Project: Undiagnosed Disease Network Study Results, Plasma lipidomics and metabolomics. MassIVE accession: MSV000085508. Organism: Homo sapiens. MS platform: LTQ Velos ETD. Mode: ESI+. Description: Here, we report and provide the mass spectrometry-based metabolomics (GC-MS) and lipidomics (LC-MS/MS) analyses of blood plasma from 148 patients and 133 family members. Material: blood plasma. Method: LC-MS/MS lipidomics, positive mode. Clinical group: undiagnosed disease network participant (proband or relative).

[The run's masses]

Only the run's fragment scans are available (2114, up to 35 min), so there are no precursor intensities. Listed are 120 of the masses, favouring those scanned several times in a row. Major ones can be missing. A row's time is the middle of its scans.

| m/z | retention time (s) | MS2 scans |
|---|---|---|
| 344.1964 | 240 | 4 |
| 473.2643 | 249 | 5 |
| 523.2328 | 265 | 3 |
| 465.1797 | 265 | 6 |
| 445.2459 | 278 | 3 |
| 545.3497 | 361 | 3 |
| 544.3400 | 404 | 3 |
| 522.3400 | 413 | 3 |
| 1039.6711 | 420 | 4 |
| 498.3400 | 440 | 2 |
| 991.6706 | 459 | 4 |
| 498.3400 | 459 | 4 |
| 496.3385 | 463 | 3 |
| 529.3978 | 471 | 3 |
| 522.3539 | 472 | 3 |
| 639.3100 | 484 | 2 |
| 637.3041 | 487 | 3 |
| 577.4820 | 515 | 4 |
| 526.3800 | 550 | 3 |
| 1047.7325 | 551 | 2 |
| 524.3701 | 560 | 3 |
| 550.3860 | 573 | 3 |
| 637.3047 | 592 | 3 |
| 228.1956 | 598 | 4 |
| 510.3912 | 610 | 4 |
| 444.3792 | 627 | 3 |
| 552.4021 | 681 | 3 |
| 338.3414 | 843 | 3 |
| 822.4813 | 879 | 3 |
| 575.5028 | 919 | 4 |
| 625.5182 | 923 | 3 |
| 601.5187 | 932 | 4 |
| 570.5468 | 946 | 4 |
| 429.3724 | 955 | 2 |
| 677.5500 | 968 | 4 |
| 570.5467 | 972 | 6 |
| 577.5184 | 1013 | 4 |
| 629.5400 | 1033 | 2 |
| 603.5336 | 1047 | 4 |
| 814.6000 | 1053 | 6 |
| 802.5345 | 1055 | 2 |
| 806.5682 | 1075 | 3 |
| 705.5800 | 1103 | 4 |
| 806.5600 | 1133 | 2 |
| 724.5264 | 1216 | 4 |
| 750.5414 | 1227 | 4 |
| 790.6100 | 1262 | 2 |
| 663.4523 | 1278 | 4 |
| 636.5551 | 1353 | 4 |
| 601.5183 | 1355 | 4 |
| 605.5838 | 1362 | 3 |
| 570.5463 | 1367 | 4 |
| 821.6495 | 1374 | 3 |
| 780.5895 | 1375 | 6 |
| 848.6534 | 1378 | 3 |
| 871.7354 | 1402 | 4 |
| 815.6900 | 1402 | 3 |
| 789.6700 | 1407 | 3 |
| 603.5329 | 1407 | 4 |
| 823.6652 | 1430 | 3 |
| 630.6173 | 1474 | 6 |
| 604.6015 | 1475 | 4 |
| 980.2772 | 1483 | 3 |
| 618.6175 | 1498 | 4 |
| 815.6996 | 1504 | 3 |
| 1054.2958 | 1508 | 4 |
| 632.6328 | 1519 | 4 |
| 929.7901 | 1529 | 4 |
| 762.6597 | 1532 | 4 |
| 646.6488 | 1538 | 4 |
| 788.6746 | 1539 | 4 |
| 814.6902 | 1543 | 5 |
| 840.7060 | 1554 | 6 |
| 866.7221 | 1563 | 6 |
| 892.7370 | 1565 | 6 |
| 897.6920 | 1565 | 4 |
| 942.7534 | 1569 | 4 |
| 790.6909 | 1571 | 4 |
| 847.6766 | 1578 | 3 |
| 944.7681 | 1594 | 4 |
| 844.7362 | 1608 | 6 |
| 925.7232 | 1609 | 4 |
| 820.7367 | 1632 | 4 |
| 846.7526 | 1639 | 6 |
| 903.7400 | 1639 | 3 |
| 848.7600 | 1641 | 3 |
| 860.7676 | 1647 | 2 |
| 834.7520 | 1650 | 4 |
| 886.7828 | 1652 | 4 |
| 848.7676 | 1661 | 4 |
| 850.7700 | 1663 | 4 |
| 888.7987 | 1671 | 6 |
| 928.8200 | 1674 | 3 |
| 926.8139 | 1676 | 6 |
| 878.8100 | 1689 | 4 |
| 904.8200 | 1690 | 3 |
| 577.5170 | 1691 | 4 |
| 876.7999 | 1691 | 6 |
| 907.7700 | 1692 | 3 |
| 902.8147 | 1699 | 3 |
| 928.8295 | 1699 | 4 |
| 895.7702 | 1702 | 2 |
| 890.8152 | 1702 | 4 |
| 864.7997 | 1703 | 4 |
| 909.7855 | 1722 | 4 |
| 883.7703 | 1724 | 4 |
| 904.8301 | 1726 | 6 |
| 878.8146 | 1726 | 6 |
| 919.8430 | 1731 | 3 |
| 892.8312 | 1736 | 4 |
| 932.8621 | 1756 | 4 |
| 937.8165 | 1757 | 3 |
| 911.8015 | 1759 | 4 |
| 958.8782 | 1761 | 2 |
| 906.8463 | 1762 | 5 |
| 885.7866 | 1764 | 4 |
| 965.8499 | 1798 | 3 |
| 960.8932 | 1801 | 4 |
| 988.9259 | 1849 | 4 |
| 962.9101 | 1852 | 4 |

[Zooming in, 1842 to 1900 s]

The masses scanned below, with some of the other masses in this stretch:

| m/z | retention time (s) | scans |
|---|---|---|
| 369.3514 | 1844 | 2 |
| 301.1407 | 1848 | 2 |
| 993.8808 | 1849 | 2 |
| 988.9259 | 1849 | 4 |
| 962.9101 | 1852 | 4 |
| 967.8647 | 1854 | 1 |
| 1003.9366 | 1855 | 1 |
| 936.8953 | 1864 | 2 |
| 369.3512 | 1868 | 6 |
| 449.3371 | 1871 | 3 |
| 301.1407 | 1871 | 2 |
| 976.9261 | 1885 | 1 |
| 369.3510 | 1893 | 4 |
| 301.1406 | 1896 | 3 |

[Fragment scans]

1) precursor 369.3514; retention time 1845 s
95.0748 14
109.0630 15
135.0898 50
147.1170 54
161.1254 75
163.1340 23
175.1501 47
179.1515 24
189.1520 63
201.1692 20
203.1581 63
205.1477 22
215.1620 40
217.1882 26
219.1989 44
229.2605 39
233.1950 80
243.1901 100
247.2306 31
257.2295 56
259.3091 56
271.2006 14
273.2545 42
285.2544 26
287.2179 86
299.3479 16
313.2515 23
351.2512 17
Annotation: Composition C27H45+; not identified further. A better scan would help confirm this. Much of the strong signal is not assigned to this ion.

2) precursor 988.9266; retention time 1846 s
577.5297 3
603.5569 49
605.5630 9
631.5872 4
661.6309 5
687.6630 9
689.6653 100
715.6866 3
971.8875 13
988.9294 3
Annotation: Ion formula probably C63H122NO6+. Estimated probability 0.68.
Fragment ions: 603.5569 C36H75O6+ | 687.6630 C46H87O3+ | 988.9294 C63H122NO6+ precursor

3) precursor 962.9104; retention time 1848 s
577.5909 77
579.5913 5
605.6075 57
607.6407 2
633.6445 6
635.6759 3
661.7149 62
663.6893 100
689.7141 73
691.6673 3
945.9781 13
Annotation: Ion formula probably C61H120NO6+. Estimated probability 0.80.
Fragment ions: 577.5909 C39H77O2+ | 689.7141 C47H93O2+

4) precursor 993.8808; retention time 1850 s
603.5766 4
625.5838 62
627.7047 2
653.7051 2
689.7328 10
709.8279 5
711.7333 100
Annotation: Ion formula probably C63H118NaO6+.
Fragment ions: 711.7333 C48H96NaO+

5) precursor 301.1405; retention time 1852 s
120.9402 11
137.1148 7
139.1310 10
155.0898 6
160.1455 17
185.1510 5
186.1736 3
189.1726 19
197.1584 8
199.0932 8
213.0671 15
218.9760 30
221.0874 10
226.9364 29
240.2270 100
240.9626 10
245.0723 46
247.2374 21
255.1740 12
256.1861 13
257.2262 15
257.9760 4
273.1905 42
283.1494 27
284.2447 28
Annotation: Ion formula probably C16H22NaO4+. Much of the strong signal is not assigned to this ion.

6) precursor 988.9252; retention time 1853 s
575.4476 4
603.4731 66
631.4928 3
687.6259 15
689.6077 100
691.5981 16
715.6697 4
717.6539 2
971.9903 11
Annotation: Ion formula probably C63H122NO6+.
Fragment ions: 687.6259 C45H83O4+ | 689.6077 C44H81O5+

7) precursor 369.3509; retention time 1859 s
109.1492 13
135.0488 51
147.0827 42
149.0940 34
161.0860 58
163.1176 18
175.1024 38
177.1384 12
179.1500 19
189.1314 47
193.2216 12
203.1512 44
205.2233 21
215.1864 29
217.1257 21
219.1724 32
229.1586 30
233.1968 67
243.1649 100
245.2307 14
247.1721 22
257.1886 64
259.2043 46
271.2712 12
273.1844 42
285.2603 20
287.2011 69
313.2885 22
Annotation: Composition C27H45+; not identified further. A better scan would help confirm this. Much of the strong signal is not assigned to this ion.

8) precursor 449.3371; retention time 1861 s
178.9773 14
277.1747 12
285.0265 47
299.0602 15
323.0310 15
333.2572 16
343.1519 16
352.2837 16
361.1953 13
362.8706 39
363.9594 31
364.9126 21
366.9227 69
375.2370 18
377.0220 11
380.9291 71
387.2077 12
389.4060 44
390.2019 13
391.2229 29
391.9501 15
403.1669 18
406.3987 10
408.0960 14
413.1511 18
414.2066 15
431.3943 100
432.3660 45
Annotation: Ion formula probably C26H45N2O4+. A better scan would help confirm this. Much of the strong signal is not assigned to this ion.

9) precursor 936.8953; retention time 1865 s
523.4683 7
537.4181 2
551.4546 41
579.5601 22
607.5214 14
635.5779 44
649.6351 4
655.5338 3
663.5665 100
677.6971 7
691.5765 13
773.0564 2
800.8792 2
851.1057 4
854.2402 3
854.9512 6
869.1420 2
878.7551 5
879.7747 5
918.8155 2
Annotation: Ion formula probably C59H118NO6+. Much of the strong signal is not assigned to this ion.

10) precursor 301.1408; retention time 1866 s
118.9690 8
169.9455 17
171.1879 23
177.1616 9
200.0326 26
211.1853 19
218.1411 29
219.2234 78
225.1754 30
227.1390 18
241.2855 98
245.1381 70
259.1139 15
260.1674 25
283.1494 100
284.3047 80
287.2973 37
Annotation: Ion formula probably C16H22NaO4+. A better scan would help confirm this.

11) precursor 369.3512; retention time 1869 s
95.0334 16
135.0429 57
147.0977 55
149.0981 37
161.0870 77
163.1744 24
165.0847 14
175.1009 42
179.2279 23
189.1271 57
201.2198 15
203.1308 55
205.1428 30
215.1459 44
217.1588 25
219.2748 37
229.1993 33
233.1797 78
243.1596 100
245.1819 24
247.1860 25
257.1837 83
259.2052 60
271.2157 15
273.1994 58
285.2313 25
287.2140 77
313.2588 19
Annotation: Composition C27H45+; not identified further. A better scan would help confirm this. Much of the strong signal is not assigned to this ion.

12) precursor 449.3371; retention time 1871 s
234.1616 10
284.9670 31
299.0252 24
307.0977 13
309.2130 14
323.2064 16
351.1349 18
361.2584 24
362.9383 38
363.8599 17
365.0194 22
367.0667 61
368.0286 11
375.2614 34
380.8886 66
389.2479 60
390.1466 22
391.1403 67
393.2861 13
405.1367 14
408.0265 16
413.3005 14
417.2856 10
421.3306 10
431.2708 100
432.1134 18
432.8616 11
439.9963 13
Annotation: Ion formula probably C26H45N2O4+. A better scan would help confirm this. Much of the strong signal is not assigned to this ion.

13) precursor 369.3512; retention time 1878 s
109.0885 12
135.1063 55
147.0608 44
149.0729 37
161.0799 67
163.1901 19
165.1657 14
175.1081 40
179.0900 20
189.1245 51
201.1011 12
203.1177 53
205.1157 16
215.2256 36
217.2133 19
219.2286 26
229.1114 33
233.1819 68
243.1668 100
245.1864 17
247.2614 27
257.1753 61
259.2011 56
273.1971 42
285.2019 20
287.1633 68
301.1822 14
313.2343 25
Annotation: Composition C27H45+; not identified further. A better scan would help confirm this. Much of the strong signal is not assigned to this ion.

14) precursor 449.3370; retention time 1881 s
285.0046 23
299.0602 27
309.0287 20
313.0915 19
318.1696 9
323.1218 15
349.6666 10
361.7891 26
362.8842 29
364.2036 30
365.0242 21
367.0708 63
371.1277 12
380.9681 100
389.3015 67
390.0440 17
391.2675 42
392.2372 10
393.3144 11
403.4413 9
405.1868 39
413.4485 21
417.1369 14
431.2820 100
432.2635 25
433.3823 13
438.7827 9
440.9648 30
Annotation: Ion formula probably C26H45N2O4+. A better scan would help confirm this. Much of the strong signal is not assigned to this ion.

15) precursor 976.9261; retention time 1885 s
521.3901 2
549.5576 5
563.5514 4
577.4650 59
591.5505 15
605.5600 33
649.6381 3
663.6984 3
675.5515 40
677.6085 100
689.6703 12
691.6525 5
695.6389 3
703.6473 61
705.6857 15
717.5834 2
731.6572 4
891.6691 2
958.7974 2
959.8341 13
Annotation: Ion formula probably C62H122NO6+.

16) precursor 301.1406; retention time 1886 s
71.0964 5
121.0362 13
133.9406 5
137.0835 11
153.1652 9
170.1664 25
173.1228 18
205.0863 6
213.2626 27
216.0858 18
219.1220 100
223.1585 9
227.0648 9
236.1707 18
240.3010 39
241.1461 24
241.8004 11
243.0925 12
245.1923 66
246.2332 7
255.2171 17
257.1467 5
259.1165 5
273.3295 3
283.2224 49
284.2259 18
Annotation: Ion formula probably C16H22NaO4+. A better scan would help confirm this.

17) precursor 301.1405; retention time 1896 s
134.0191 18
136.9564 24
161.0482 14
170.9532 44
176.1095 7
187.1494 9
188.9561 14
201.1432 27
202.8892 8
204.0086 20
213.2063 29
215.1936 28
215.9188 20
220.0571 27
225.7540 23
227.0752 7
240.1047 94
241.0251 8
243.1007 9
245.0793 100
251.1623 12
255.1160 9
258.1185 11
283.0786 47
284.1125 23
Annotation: Ion formula probably C16H22NaO4+.

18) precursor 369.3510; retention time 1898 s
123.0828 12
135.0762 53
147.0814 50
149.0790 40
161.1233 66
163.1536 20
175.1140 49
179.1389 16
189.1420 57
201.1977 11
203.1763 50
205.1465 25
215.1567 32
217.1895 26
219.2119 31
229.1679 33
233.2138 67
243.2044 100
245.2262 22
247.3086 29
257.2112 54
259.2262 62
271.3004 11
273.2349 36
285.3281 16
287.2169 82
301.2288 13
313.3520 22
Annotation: Composition C27H45+; not identified further. A better scan would help confirm this. Much of the strong signal is not assigned to this ion.

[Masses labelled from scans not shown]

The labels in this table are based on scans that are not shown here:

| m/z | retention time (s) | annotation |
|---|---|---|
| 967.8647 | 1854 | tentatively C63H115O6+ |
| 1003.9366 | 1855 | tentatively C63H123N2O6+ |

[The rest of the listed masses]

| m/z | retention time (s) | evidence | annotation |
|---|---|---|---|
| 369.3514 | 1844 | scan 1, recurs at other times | probably C27H45+ (the spectrum may be mixed) (perhaps background, or a peak's tail) |
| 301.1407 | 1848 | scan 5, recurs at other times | tentatively C16H22NaO4+ (the spectrum may be mixed) (perhaps background, or a peak's tail) |
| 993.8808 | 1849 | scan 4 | tentatively C63H118NaO6+ |
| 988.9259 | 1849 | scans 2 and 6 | tentatively C63H122NO6+ |
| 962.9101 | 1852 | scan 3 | tentatively C61H120NO6+ |
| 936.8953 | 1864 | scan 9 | tentatively C59H118NO6+ (the spectrum may be mixed) |
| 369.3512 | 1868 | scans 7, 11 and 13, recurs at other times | probably C27H45+ (the spectrum may be mixed) (perhaps background, or a peak's tail) |
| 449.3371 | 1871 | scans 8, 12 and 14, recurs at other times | tentatively C26H45N2O4+ (the spectrum may be mixed) (perhaps background, or a peak's tail) |
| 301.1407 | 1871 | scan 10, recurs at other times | tentatively C16H22NaO4+ (perhaps background, or a peak's tail) |
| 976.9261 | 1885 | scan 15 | tentatively C62H122NO6+ |
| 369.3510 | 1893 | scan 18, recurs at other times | probably C27H45+ (the spectrum may be mixed) (perhaps background, or a peak's tail) |
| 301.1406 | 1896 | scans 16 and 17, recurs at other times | tentatively C16H22NaO4+ (perhaps background, or a peak's tail) |